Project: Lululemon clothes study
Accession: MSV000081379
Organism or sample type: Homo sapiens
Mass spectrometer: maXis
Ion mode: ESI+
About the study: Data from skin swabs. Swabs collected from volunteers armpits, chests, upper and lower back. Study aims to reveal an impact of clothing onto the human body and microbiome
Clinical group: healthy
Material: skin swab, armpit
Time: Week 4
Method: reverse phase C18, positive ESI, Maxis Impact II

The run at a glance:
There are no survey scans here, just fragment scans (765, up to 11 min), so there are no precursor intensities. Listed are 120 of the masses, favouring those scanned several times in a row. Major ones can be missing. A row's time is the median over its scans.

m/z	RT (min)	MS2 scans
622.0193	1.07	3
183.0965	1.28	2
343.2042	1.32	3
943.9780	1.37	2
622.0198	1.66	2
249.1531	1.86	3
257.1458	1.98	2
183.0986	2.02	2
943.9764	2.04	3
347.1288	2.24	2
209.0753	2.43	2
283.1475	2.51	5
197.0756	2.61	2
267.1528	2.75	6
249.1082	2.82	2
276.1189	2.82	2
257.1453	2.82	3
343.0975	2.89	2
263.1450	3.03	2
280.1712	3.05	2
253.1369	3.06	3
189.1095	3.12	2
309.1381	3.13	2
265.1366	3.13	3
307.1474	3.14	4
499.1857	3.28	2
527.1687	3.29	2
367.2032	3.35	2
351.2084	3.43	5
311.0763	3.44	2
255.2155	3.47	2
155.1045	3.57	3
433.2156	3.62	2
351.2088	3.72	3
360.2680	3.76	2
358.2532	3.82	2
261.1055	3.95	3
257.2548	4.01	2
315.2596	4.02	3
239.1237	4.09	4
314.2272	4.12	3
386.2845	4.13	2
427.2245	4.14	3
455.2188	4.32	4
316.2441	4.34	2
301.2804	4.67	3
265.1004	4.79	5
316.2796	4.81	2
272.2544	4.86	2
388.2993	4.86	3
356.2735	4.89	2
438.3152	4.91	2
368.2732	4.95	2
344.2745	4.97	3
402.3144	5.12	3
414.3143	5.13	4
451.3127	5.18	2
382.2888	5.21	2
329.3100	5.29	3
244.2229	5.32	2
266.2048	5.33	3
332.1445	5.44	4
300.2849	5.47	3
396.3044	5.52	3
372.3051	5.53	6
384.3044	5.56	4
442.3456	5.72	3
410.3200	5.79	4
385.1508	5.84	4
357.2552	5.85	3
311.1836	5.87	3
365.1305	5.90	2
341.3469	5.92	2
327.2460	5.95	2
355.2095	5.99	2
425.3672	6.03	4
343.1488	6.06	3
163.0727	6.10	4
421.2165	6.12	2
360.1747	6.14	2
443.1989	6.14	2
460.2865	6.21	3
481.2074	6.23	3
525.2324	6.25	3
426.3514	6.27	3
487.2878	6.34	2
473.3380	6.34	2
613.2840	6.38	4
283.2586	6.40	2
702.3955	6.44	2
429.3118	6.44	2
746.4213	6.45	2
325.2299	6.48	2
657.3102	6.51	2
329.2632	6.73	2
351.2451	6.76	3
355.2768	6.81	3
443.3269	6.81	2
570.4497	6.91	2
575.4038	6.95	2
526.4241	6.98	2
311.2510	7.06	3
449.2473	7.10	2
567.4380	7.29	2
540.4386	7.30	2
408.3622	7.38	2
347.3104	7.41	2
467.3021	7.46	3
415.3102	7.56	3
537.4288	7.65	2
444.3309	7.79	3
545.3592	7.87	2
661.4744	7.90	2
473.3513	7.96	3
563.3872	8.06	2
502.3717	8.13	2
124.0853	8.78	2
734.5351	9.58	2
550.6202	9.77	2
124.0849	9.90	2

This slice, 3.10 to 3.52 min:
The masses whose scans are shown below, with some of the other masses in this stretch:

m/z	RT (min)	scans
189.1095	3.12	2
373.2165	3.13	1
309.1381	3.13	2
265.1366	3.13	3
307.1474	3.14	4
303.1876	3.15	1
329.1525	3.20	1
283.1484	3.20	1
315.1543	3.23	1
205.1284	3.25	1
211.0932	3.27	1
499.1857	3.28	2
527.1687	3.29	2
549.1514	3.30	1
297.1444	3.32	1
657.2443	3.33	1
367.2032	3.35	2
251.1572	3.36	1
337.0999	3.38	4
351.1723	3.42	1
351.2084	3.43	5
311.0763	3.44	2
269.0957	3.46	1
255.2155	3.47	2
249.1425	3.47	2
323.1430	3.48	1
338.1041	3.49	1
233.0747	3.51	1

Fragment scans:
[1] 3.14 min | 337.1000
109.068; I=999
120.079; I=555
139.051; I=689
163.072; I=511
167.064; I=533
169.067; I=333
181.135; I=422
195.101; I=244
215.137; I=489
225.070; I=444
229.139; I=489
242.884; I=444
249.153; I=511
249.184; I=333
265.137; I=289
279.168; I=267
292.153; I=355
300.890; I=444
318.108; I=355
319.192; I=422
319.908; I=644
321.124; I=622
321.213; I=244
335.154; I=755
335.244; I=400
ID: Composition C18H18NaO5+; not identified further. Another ion of the same compound would help confirm this.

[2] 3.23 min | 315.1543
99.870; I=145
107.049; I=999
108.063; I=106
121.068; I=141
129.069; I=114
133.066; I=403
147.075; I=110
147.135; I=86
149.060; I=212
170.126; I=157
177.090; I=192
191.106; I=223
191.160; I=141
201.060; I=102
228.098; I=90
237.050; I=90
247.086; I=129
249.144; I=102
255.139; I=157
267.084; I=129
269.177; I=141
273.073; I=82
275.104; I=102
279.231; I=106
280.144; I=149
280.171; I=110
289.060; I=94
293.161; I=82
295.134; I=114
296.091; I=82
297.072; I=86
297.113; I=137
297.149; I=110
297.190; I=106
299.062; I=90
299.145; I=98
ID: By mass alone: 147.075 C5H11N2O3+. Tentative formulas, best first: C14H23N2O6+ 0.11.

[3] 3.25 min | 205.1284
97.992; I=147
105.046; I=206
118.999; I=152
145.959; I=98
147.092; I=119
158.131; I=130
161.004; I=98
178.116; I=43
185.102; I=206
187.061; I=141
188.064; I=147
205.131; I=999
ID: Tentative composition C10H18N2NaO+. This scan alone may not settle the call.

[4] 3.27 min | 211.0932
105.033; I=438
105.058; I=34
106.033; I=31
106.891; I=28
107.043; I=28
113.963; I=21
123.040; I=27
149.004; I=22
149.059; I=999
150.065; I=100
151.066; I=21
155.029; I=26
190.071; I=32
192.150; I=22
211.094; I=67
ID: Unknown.

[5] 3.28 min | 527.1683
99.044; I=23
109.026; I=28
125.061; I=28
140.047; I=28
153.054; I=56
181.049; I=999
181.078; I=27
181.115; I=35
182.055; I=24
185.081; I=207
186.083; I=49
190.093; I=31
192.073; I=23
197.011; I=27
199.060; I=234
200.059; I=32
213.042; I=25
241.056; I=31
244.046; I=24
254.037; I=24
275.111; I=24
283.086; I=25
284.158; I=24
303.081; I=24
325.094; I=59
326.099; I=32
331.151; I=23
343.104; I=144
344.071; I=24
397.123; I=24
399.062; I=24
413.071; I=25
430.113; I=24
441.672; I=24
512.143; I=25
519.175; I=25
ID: [M+H]+ of C24H30O13; a weak lead is COc1cc(C(=O)OCC2OC(Oc3cc(OC)c(OC)c(OC)c3)C(O)C(O)C2O)cc(OC)c1O or something close to it. Confidence 0.52. Class: Tannins.
Structure candidates for C24H30O13 [M+H]+, most likely first: COc1cc(C(=O)OCC2OC(Oc3cc(OC)c(OC)c(OC)c3)C(O)C(O)C2O)cc(OC)c1O (0.12) | COc1cc(OC)c(OC2OC(COC(=O)c3cc(OC)c(O)c(OC)c3)C(O)C(O)C2O)c(OC)c1 (in silico) (0.04) | not listed (0.84)
Annotated peaks: 153.054: C8H9O3+ | 181.049: C9H9O4+ | 185.081: C9H13O4+ | 199.060: C9H11O5+ | 325.094: C15H17O8+ | 343.104: C15H19O9+

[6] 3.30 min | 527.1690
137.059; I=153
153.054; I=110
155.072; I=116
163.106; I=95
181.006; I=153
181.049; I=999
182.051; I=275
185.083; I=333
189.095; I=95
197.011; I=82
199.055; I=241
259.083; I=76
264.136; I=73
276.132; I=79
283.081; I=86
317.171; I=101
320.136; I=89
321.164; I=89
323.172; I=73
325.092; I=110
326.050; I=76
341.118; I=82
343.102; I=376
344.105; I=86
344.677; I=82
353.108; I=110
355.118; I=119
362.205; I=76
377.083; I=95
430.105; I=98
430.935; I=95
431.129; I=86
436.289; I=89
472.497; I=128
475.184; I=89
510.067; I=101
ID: Ion C24H31O13+, likely [M+H]+ of C24H30O13; structure open. This scan alone may not settle the call. Confidence 0.77.
Structure candidates for C24H30O13 [M+H]+, most likely first: COc1cc(C(=O)OCC2OC(Oc3cc(OC)c(OC)c(OC)c3)C(O)C(O)C2O)cc(OC)c1O (0.18) | COc1cc(OC)c(OC2OC(COC(=O)c3cc(OC)c(O)c(OC)c3)C(O)C(O)C2O)c(OC)c1 (in silico) (0.03) | not listed (0.79)
Annotated peaks: 137.059: C8H9O2+ | 153.054: C8H9O3+ | 155.072: C8H11O3+ | 181.049: C9H9O4+ | 185.083: C9H13O4+ | 259.083: C11H15O7+ | 283.081: C13H15O7+ | 317.171: C19H25O4+ | 325.092: C15H17O8+ | 343.102: C15H19O9+ | 353.108: C13H21O11+ | 377.083: C18H17O9+ | 431.129: C22H23O9+

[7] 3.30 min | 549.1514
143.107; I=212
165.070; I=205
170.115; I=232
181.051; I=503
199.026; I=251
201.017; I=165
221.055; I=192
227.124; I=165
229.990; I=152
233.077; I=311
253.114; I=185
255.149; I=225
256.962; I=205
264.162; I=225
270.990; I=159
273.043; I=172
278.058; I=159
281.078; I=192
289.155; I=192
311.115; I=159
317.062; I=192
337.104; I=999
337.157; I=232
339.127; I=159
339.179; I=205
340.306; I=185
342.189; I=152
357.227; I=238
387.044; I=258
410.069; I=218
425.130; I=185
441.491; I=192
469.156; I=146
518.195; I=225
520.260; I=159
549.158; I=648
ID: Comes out with scan 5, and together they fit one molecule, C24H30O13, as [M+H]+ there and [M+Na]+ here. That would make the ion C24H30NaO13+.
Annotated peaks: 143.107: C8H15O2+ | 165.070: C13H9+ | 181.051: C9H9O4+ | 199.026: C8H7O6+ | 227.124: C10H20NaO4+ | 233.077: C11H14NaO4+ | 273.043: C7H13O11+ | 289.155: C19H22NaO+ | 311.115: C15H19O7+ | 317.062: C14H14NaO7+ | 337.104: C18H18NaO5+ | 549.158: C24H30NaO13+ precursor

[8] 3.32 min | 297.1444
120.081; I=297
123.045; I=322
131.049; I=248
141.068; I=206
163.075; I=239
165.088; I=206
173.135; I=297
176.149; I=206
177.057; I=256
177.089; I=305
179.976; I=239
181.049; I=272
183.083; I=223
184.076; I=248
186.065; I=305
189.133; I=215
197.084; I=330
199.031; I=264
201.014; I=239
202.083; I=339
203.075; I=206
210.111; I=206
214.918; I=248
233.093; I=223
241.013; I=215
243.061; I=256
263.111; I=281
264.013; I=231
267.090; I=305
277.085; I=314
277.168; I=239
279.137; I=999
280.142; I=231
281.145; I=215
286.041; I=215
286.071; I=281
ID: Tentative formulas, best first: C14H21N2O5+ 0.37.

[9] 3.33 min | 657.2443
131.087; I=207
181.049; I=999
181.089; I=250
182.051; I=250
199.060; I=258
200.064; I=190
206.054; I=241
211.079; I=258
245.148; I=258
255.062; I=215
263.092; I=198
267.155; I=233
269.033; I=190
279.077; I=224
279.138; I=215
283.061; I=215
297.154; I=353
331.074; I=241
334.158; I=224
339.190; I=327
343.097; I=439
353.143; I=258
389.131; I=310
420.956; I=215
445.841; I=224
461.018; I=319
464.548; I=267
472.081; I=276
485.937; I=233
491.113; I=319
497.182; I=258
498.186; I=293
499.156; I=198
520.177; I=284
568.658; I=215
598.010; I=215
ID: Not annotated.

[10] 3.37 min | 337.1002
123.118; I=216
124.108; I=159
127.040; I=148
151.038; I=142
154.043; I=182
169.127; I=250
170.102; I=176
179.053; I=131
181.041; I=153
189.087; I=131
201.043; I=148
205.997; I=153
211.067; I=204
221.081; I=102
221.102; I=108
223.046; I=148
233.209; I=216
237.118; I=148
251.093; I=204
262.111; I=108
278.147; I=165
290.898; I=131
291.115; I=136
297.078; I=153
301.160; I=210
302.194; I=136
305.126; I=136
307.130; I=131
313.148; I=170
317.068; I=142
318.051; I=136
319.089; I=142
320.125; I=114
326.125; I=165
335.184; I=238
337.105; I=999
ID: Mass differences fit H2O to 319.089. By mass alone: 123.118 C9H15+.

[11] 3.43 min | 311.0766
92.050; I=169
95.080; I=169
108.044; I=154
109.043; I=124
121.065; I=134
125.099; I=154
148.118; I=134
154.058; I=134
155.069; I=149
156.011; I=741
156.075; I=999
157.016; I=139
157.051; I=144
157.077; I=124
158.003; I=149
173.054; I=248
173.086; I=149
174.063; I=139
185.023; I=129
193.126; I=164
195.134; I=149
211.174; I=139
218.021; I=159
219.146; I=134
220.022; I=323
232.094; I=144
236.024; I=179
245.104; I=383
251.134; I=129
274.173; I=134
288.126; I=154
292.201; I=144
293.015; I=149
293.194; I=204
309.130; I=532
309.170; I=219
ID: Tentatively Sulfadimethoxine, COc1cc(NS(=O)(=O)c2ccc(N)cc2)nc(OC)n1 (C12H14N4O4S, [M+H]+). Confidence 0.55. Class: Benzene and substituted derivatives. This scan alone may not settle the call.
Structure candidates for C12H14N4O4S [M+H]+, most likely first: Sulfadimethoxine, COc1cc(NS(=O)(=O)c2ccc(N)cc2)nc(OC)n1 (0.55) | sulphamoprine, COc1cc(OC)nc(NS(=O)(=O)c2ccc(N)cc2)n1 (0.17) | Sulfadoxine, COc1ncnc(NS(=O)(=O)c2ccc(N)cc2)c1OC (0.12) | not listed (0.16)
Annotated peaks: 92.050: C6H6N+ | 108.044: C6H6NO+ | 109.043: C2H9N2OS+ | 121.065: C8H9O+ | 155.069: C8H11O3+ | 156.011: C6H6NO2S+ | 156.075: C6H10N3O2+ | 173.054: C6H9N2O4+ | 245.104: C12H13N4O2+

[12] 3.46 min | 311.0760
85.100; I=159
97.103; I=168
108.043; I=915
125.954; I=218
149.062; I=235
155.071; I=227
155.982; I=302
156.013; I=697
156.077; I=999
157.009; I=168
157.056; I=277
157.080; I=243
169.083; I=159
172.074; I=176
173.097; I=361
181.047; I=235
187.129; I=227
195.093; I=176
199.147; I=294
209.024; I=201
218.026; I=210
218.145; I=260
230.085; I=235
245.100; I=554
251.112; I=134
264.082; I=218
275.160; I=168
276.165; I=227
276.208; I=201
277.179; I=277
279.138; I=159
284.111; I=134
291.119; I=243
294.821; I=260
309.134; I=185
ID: By mass alone: 97.103 C7H13+, 85.100 C6H13+.

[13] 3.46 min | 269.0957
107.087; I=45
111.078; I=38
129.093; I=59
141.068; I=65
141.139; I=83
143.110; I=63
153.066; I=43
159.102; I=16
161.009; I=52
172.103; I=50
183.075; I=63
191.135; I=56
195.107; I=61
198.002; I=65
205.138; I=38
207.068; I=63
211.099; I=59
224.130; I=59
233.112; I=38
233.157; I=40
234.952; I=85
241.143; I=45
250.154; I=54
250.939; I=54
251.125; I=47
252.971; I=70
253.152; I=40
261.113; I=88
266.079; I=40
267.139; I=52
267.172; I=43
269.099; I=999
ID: By mass alone: 107.087 C8H11+.

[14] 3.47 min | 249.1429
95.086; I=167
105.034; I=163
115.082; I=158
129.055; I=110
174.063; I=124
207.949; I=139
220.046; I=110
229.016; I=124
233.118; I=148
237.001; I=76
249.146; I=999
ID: Tentative composition C13H22NaO3+. Another ion of the same compound would help confirm this.

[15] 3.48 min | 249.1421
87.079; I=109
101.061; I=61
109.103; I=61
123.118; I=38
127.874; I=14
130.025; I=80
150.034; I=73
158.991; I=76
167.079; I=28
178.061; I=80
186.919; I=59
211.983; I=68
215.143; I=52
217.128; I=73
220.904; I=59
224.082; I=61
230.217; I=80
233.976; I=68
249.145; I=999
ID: By mass alone: 123.118 C9H15+.

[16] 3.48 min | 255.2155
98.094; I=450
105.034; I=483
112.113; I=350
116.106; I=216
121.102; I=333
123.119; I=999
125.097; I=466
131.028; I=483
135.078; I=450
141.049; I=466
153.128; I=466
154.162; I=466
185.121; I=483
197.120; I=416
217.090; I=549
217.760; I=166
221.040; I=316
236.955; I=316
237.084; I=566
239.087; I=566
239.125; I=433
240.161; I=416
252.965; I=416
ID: No confident match or formula.

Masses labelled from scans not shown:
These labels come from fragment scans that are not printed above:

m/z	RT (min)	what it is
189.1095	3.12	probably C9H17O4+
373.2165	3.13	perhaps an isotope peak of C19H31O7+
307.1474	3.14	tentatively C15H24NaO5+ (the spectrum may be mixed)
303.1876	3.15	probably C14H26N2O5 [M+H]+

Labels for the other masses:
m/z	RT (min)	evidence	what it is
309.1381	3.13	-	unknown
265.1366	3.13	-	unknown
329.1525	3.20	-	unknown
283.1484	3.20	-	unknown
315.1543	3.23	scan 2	unknown
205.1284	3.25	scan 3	tentatively C10H18N2NaO+
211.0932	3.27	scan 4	unknown
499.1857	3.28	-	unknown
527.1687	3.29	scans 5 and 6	tentatively COc1cc(C(=O)OCC2OC(Oc3cc(OC)c(OC)c(OC)c3)C(O)C(O)C2O)cc(OC)c1O or an isomer, C24H30O13 [M+H]+
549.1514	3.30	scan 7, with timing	probably [M+Na]+ of the molecule that gives 527.1687 (C24H30O13)
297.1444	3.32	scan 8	unknown
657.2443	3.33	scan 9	unknown
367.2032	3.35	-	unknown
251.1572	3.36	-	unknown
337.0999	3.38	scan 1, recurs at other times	probably C18H18NaO5+ (perhaps background, or a peak's tail)
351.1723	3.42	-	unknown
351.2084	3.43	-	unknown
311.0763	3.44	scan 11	tentatively Sulfadimethoxine, C12H14N4O4S [M+H]+, often an added standard
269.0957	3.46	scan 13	unknown
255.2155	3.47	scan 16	unknown
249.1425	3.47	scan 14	tentatively C13H22NaO3+
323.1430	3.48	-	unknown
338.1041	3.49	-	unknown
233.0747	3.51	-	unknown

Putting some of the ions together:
- At 3.29 min, 2 masses probably come from one molecule, tentatively COc1cc(C(=O)OCC2OC(Oc3cc(OC)c(OC)c(OC)c3)C(O)C(O)C2O)cc(OC)c1O or an isomer (C24H30O13): 527.1687 [M+H]+ and 549.1514 [M+Na]+.